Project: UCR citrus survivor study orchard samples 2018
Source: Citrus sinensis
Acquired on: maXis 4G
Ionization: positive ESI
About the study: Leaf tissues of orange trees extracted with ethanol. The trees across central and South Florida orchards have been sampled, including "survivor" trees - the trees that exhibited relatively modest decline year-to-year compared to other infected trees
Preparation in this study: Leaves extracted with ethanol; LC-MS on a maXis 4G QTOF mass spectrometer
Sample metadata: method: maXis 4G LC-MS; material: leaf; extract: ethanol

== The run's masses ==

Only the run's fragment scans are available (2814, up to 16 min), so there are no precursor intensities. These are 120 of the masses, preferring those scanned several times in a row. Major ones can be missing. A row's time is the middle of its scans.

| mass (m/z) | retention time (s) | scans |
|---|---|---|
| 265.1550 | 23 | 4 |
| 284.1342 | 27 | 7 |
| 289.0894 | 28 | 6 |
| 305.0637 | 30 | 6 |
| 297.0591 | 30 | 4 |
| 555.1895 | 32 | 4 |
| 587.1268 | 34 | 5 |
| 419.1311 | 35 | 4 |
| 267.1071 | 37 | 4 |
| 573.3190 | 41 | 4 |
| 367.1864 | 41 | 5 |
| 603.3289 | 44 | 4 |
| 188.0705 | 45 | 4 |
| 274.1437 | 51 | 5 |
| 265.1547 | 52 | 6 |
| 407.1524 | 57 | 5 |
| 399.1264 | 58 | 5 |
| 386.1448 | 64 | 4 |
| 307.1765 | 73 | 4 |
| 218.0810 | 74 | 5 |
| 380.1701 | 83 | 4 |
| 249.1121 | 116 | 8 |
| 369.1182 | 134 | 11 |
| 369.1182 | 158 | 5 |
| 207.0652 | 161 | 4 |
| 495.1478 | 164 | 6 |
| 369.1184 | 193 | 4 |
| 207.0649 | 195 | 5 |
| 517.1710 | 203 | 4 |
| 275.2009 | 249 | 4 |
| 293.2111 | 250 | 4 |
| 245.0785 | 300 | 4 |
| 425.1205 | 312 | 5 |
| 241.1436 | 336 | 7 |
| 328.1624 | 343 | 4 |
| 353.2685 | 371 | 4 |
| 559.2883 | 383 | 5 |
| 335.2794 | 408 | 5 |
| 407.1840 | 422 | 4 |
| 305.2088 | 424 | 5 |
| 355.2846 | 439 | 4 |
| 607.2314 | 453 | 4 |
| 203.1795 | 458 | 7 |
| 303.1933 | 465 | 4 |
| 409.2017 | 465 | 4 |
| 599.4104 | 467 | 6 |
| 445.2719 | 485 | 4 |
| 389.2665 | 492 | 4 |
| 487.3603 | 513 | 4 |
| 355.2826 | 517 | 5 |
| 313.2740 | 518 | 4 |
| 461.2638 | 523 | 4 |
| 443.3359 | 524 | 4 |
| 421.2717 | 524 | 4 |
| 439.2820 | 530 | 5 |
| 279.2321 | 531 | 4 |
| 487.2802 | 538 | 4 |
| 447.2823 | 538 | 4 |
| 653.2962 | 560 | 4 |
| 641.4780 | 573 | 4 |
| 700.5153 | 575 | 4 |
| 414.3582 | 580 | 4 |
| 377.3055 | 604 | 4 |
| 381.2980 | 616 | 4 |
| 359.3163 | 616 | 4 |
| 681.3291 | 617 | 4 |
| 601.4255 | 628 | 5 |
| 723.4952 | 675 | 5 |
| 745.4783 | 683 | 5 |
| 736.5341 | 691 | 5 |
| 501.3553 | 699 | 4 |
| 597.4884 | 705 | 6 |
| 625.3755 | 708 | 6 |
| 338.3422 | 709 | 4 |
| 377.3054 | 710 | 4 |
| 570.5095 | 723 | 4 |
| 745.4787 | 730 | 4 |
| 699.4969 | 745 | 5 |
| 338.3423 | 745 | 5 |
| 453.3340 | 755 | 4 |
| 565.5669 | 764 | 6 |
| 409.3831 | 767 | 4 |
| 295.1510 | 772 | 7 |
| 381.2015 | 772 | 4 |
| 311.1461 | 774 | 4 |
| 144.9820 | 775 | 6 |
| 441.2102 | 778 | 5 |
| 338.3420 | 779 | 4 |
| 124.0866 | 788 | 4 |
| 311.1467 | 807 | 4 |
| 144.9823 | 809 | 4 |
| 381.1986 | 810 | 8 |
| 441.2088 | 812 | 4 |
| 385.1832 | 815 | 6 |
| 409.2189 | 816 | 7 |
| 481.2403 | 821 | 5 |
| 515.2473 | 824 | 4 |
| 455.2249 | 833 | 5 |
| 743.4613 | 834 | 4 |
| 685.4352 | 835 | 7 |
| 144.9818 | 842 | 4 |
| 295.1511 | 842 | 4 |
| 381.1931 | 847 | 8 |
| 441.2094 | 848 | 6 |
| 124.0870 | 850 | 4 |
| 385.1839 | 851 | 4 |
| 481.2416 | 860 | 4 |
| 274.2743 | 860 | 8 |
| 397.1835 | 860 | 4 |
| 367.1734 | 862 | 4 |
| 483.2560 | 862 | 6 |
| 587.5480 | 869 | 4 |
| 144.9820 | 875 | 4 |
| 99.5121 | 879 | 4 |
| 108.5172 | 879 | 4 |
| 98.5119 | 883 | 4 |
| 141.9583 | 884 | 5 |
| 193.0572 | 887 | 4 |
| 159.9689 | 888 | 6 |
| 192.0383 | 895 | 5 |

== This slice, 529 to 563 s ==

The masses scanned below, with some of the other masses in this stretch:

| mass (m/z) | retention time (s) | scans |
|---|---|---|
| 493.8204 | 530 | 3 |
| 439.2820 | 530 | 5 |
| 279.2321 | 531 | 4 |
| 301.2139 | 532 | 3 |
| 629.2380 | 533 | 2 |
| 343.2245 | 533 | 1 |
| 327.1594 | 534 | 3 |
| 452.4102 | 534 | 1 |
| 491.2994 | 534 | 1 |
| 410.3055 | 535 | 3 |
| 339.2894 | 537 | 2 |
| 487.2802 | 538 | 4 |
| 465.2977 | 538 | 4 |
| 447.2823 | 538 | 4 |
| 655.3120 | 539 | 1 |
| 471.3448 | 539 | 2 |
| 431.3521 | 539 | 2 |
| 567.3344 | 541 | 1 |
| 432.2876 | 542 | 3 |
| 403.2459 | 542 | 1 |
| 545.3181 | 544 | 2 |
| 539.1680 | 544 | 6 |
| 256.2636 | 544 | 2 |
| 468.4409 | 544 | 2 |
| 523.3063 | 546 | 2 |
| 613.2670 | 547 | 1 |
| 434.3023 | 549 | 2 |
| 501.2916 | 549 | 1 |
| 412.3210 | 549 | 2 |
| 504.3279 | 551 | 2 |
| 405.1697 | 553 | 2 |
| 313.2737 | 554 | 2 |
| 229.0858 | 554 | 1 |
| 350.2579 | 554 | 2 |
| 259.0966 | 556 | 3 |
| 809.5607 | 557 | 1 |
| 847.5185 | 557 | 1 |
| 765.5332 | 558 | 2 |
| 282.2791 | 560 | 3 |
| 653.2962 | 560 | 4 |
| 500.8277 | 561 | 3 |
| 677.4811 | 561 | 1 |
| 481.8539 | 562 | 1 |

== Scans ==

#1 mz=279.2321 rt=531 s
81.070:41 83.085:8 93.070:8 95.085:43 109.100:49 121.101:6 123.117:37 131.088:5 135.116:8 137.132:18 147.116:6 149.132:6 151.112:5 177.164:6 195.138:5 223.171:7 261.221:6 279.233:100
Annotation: [M+H]+ of C18H30O2. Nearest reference: FA 18:3; the fit is partial. Compound class: fatty acid.
Peak formulas, by exact mass:
- 81.070 = C6H9+
- 83.085 = C6H11+
- 93.070 = C7H9+
- 95.085 = C7H11+
- 109.100 = C8H13+
- 121.101 = C9H13+
- 123.117 = C9H15+
- 135.116 = C10H15+
- 137.132 = C10H17+
- 147.116 = C11H15+
- 149.132 = C11H17+
- 177.164 = C13H21+
- 195.138 = C12H19O2+ (loss of C6H12)
- 261.221 = C18H29O+ (loss of H2O)
- 279.233 = precursor

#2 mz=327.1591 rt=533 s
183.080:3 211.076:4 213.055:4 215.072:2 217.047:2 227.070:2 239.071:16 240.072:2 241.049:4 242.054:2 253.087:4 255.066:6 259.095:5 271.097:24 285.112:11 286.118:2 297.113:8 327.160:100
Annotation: Ion C20H23O4+, likely [M+H]+ of C20H22O4; structure open.
Ranked candidates for C20H22O4 [M+H]+:
- Dentatin, C=CC(C)(C)c1c2c(c(OC)c3ccc(=O)oc13)C=CC(C)(C)O2, p=0.29
- C=CC(C)(C)c1c(OC)c2c(c3ccc(=O)oc13)OC(C)(C)C=C2, p=0.17
- other, p=0.54
Peak formulas, by exact mass:
- 183.080 = C13H11O+
- 211.076 = C14H11O2+
- 213.055 = C13H9O3+
- 227.070 = C14H11O3+
- 239.071 = C15H11O3+ (loss of C5H12O)
- 241.049 = C14H9O4+ (loss of C6H14)
- 255.066 = C15H11O4+ (loss of C5H12)
- 271.097 = C16H15O4+ (loss of C4H8)
- 285.112 = C17H17O4+ (loss of C3H6)
- 327.160 = precursor

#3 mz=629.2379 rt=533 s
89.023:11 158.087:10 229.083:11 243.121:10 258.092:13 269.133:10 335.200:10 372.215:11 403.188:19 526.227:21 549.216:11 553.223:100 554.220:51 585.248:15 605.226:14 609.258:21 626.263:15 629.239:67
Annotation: Best ion formula, uncertain: C35H34N4NaO6+. This scan alone may not settle the call.
Peak formulas, by exact mass:
- 89.023 = C3H5O3+
- 229.083 = C12H14NaO3+
- 258.092 = C18H12NO+
- 335.200 = C23H27O2+
- 553.223 = C35H29N4O3+
- 585.248 = C34H34N4NaO4+ (loss of CO2)
- 629.239 = precursor

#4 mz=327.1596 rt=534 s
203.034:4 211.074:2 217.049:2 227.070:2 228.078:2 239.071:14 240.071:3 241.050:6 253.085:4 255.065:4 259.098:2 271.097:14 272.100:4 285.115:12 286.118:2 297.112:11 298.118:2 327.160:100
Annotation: Ion C20H23O4+, likely [M+H]+ of C20H22O4; structure open.
Ranked candidates for C20H22O4 [M+H]+:
- Dentatin, C=CC(C)(C)c1c2c(c(OC)c3ccc(=O)oc13)C=CC(C)(C)O2, p=0.29
- C=CC(C)(C)c1c(OC)c2c(c3ccc(=O)oc13)OC(C)(C)C=C2, p=0.17
- other, p=0.54
Peak formulas, by exact mass:
- 203.034 = C11H7O4+
- 211.074 = C14H11O2+
- 217.049 = C12H9O4+
- 227.070 = C14H11O3+
- 228.078 = C14H12O3+•
- 239.071 = C15H11O3+ (loss of C5H12O)
- 241.050 = C14H9O4+ (loss of C6H14)
- 253.085 = C16H13O3+ (loss of C4H10O)
- 255.065 = C15H11O4+ (loss of C5H12)
- 271.097 = C16H15O4+ (loss of C4H8)
- 297.112 = C18H17O4+ (loss of C2H6)
- 327.160 = precursor

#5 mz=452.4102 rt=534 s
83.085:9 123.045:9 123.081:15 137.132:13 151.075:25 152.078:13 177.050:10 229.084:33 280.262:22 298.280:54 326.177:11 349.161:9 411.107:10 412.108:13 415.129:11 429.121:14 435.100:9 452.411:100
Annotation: Best ion formula, uncertain: C28H54NO3+. This scan alone may not settle the call.

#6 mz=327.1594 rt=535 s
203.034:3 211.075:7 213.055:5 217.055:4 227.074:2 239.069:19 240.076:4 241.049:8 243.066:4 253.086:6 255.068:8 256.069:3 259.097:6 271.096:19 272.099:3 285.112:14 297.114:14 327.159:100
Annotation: Ion C20H23O4+, likely [M+H]+ of C20H22O4; structure open.
Ranked candidates for C20H22O4 [M+H]+:
- Dentatin, C=CC(C)(C)c1c2c(c(OC)c3ccc(=O)oc13)C=CC(C)(C)O2, p=0.29
- C=CC(C)(C)c1c(OC)c2c(c3ccc(=O)oc13)OC(C)(C)C=C2, p=0.17
- other, p=0.54
Peak formulas, by exact mass:
- 203.034 = C11H7O4+
- 211.075 = C14H11O2+
- 213.055 = C13H9O3+
- 239.069 = C15H11O3+ (loss of C5H12O)
- 241.049 = C14H9O4+ (loss of C6H14)
- 243.066 = C14H11O4+ (loss of C6H12)
- 253.086 = C16H13O3+ (loss of C4H10O)
- 271.096 = C16H15O4+ (loss of C4H8)
- 285.112 = C17H17O4+ (loss of C3H6)
- 327.159 = precursor

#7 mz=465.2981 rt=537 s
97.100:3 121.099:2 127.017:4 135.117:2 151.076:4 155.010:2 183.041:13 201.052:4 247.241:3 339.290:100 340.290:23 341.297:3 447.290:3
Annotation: Ion C23H46O7P+, likely [M+H]+ of C23H45O7P; structure open. Class: Glycerophospholipids.
Ranked candidates for C23H45O7P [M+H]+:
- CCCCCCCCC=CCCCCCCCC(=O)OCC(O)COP(=O)(O)OCC, p=0.48
- CCCCCCCCC=CCCCCCCCC(=O)OCC(O)COP(=O)(OC)OC, p=0.19
- other, p=0.33
Peak formulas, by exact mass:
- 151.076 = C9H11O2+
- 183.041 = C5H12O5P+
- 339.290 = C21H39O3+

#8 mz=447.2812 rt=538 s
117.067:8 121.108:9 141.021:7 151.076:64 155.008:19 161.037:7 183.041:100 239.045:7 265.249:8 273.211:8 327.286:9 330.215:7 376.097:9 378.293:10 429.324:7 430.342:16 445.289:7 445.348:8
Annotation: Small ions: 151.076 C9H11O2+.

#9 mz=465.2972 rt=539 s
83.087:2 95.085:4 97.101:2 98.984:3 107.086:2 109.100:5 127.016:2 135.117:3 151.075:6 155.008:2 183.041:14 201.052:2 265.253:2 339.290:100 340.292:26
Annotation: Ion C23H46O7P+, likely [M+H]+ of C23H45O7P; structure open. Class: Glycerophospholipids.
Ranked candidates for C23H45O7P [M+H]+:
- CCCCCCCCC=CCCCCCCCC(=O)OCC(O)COP(=O)(O)OCC, p=0.48
- CCCCCCCCC=CCCCCCCCC(=O)OCC(O)COP(=O)(OC)OC, p=0.19
- other, p=0.33
Peak formulas, by exact mass:
- 95.085 = C7H11+
- 109.100 = C8H13+
- 151.075 = C9H11O2+
- 183.041 = C5H12O5P+
- 339.290 = C21H39O3+

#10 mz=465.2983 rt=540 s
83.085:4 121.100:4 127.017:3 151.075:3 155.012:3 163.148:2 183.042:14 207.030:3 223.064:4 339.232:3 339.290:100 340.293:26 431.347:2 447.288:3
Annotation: Ion C23H46O7P+, likely [M+H]+ of C23H45O7P; structure open. Class: Glycerophospholipids.
Ranked candidates for C23H45O7P [M+H]+:
- CCCCCCCCC=CCCCCCCCC(=O)OCC(O)COP(=O)(O)OCC, p=0.48
- CCCCCCCCC=CCCCCCCCC(=O)OCC(O)COP(=O)(OC)OC, p=0.19
- other, p=0.33
Peak formulas, by exact mass:
- 83.085 = C6H11+
- 183.042 = C5H12O5P+
- 339.290 = C21H39O3+

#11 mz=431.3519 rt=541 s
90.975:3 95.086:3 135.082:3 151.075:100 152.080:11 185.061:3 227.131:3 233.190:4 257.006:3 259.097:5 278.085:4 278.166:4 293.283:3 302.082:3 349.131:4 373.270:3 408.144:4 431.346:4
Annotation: Best ion formula, uncertain: C28H47O3+.
Peak formulas, by exact mass:
- 151.075 = C9H11O2+

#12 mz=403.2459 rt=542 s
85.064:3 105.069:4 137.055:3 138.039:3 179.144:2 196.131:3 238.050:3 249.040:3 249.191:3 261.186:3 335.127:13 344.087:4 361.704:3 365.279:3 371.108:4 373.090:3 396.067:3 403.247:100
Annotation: Small ions: 105.069 C8H9+, 85.064 C5H9O+.

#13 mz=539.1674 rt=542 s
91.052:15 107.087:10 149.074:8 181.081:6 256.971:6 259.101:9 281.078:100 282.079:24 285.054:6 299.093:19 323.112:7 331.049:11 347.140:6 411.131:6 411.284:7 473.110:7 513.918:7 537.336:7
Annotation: Ion formula C30H28NaO8+; adduct and structure open.
Peak formulas, by exact mass:
- 281.078 = C15H14NaO4+
- 323.112 = C16H19O7+
- 347.140 = C24H20NaO+

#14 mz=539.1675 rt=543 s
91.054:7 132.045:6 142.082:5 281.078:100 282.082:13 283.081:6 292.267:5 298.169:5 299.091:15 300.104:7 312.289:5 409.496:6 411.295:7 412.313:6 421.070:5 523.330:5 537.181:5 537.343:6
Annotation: Ion formula C30H28NaO8+; adduct and structure open.
Peak formulas, by exact mass:
- 91.054 = C7H7+
- 281.078 = C15H14NaO4+
- 299.091 = C17H15O5+

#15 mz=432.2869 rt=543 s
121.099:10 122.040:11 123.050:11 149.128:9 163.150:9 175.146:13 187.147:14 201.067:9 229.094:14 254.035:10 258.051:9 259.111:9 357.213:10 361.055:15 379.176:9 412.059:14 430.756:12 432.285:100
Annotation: Best ion formula, uncertain: C27H39NNaO2+. Another ion of the same compound would help confirm this.

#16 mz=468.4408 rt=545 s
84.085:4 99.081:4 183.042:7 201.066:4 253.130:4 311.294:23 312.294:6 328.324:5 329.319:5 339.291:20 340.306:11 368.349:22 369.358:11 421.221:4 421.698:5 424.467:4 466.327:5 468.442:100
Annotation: Best ion formula, uncertain: C29H58NO3+.

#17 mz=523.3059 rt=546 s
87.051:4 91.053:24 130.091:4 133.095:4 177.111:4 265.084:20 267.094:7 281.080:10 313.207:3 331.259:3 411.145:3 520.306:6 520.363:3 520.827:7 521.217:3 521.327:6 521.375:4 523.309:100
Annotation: Small ions: 91.053 C7H7+.

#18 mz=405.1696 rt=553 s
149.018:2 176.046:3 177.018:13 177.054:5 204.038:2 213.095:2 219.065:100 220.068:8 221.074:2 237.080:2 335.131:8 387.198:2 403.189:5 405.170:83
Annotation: Best ion formula, uncertain: C25H25O5+. This scan alone may not settle the call.
Peak formulas, by exact mass:
- 177.018 = C9H5O4+
- 177.054 = C10H9O3+
- 219.065 = C12H11O4+
- 405.170 = precursor

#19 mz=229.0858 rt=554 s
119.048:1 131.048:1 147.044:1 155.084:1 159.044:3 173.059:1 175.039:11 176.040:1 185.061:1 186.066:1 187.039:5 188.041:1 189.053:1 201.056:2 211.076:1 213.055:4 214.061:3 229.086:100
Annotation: Ion C14H13O3+, likely [M+H]+ of C14H12O3; structure open. Class: Coumarins and derivatives.
Ranked candidates for C14H12O3 [M+H]+:
- Seselin, CC1(C)C=Cc2c(ccc3ccc(=O)oc23)O1, p=0.19
- Xanthyletin, CC1(C)C=Cc2cc3ccc(=O)oc3cc2O1, p=0.11
- other, p=0.70
Peak formulas, by exact mass:
- 119.048 = C8H7O+
- 131.048 = C9H7O+ (loss of C5H6O2)
- 147.044 = C9H7O2+ (loss of C5H6O)
- 155.084 = C12H11+ (loss of C2H2O3)
- 159.044 = C10H7O2+ (loss of C4H6O)
- 173.059 = C11H9O2+ (loss of C3H4O)
- 175.039 = C10H7O3+ (loss of C4H6)
- 187.039 = C11H7O3+ (loss of C3H6)
- 211.076 = C14H11O2+ (loss of H2O)
- 229.086 = precursor

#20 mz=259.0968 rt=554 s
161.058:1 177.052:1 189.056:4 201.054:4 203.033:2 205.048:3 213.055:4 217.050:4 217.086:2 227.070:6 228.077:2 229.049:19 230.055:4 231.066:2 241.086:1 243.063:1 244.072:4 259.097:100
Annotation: Ion C15H15O4+, likely [M+H]+ of C15H14O4; structure open. Class: Coumarins and derivatives.
Ranked candidates for C15H14O4 [M+H]+:
- Xanthoxyletin, COc1c2c(cc3oc(=O)ccc13)OC(C)(C)C=C2, p=0.24
- 5-Methoxyseselin, COc1cc2c(c3oc(=O)ccc13)C=CC(C)(C)O2, p=0.07
- other, p=0.69
Peak formulas, by exact mass:
- 201.054 = C12H9O3+ (loss of C3H6O)
- 203.033 = C11H7O4+ (loss of C4H8)
- 217.050 = C12H9O4+ (loss of C3H6)
- 217.086 = C13H13O3+ (loss of C2H2O)
- 227.070 = C14H11O3+ (loss of CH4O)
- 229.049 = C13H9O4+ (loss of C2H6)
- 241.086 = C15H13O3+ (loss of H2O)
- 244.072 = C14H12O4+•
- 259.097 = precursor

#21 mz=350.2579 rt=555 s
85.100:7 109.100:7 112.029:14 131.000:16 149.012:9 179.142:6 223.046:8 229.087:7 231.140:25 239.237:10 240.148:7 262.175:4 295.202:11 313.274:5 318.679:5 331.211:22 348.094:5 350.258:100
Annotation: Small ions: 109.100 C8H13+.

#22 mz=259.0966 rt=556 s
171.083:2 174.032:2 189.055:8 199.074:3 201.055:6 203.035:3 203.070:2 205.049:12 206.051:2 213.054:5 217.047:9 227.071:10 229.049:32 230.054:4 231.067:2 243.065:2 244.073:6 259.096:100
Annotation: Ion C15H15O4+, likely [M+H]+ of C15H14O4; structure open. Class: Coumarins and derivatives.
Ranked candidates for C15H14O4 [M+H]+:
- Xanthoxyletin, COc1c2c(cc3oc(=O)ccc13)OC(C)(C)C=C2, p=0.24
- 5-Methoxyseselin, COc1cc2c(c3oc(=O)ccc13)C=CC(C)(C)O2, p=0.07
- other, p=0.69
Peak formulas, by exact mass:
- 189.055 = C11H9O3+ (loss of C4H6O)
- 201.055 = C12H9O3+ (loss of C3H6O)
- 203.070 = C12H11O3+ (loss of C3H4O)
- 205.049 = C11H9O4+ (loss of C4H6)
- 213.054 = C13H9O3+ (loss of C2H6O)
- 227.071 = C14H11O3+ (loss of CH4O)
- 229.049 = C13H9O4+ (loss of C2H6)
- 243.065 = C14H11O4+ (loss of CH4)
- 244.073 = C14H12O4+•
- 259.096 = precursor

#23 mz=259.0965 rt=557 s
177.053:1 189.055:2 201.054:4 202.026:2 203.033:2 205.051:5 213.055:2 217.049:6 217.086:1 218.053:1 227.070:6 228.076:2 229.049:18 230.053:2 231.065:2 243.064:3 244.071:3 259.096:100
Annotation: Ion C15H15O4+, likely [M+H]+ of C15H14O4; structure open. Class: Coumarins and derivatives.
Ranked candidates for C15H14O4 [M+H]+:
- Xanthoxyletin, COc1c2c(cc3oc(=O)ccc13)OC(C)(C)C=C2, p=0.24
- 5-Methoxyseselin, COc1cc2c(c3oc(=O)ccc13)C=CC(C)(C)O2, p=0.07
- other, p=0.69
Peak formulas, by exact mass:
- 189.055 = C11H9O3+ (loss of C4H6O)
- 201.054 = C12H9O3+ (loss of C3H6O)
- 202.026 = C11H6O4+•
- 203.033 = C11H7O4+ (loss of C4H8)
- 213.055 = C13H9O3+ (loss of C2H6O)
- 217.049 = C12H9O4+ (loss of C3H6)
- 217.086 = C13H13O3+ (loss of C2H2O)
- 227.070 = C14H11O3+ (loss of CH4O)
- 229.049 = C13H9O4+ (loss of C2H6)
- 231.065 = C13H11O4+ (loss of C2H4)
- 243.064 = C14H11O4+ (loss of CH4)
- 259.096 = precursor

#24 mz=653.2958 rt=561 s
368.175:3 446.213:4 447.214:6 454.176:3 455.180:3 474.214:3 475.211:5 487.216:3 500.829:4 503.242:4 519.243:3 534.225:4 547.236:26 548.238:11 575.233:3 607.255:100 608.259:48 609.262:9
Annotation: Ion C37H41N4O7+, likely [M+H]+ of C37H40N4O7; structure open. Class: Tetrapyrroles and derivatives.
Peak formulas, by exact mass:
- 547.236 = C35H33NO5+•
- 607.255 = C35H35N4O6+ (loss of C2H6O)

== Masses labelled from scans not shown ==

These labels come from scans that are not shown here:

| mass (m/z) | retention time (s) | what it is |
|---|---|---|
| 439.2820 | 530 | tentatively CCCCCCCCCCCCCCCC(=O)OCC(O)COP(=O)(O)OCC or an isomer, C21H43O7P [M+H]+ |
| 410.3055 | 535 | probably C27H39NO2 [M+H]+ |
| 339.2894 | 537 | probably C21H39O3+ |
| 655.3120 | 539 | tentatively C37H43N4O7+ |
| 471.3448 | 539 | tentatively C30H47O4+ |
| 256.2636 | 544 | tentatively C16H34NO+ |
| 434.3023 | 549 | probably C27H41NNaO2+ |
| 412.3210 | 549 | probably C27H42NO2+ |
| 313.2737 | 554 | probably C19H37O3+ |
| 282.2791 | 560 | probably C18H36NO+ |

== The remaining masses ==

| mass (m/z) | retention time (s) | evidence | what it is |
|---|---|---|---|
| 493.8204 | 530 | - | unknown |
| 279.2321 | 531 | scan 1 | tentatively FA 18:3 or an isomer, C18H30O2 [M+H]+ |
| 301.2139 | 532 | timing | probably [M+Na]+ of the molecule that gives 279.2321 (tentatively FA 18:3 or an isomer) |
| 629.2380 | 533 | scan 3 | tentatively C35H34N4NaO6+ |
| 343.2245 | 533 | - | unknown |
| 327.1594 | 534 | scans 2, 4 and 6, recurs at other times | probably C20H22O4 [M+H]+ (perhaps background, or a peak's tail) |
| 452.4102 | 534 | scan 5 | tentatively C28H54NO3+ |
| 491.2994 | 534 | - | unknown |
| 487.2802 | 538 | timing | probably [M+Na]+ of the molecule that gives 465.2977 (C23H45O7P) |
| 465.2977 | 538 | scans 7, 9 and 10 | probably C23H45O7P [M+H]+ |
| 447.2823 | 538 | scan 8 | unknown |
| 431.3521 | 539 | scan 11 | tentatively C28H47O3+ |
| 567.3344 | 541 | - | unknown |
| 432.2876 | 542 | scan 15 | tentatively C27H39NNaO2+ |
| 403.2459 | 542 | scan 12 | unknown |
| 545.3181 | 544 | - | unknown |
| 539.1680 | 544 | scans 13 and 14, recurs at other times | C30H28NaO8+ (perhaps background, or a peak's tail) |
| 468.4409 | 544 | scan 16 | tentatively C29H58NO3+ |
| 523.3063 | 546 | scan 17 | unknown |
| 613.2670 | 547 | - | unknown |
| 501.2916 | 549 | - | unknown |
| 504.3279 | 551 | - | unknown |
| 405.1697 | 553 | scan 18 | tentatively C25H25O5+ |
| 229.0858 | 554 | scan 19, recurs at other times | probably C14H12O3 [M+H]+ (perhaps background, or a peak's tail) |
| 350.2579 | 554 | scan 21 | unknown |
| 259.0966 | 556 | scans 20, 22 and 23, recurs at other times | probably C15H14O4 [M+H]+ (perhaps background, or a peak's tail) |
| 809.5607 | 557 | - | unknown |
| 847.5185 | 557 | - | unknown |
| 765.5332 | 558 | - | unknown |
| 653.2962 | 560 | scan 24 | probably C37H40N4O7 [M+H]+ |
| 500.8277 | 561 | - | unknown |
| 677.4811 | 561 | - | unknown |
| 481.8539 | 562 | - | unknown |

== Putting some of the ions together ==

- At 531 s, 2 masses probably come from one molecule, tentatively FA 18:3 or an isomer (C18H30O2): 279.2321 [M+H]+ and 301.2139 [M+Na]+.
- At 538 s, 2 masses probably come from one molecule, C23H45O7P: 465.2977 [M+H]+ and 487.2802 [M+Na]+.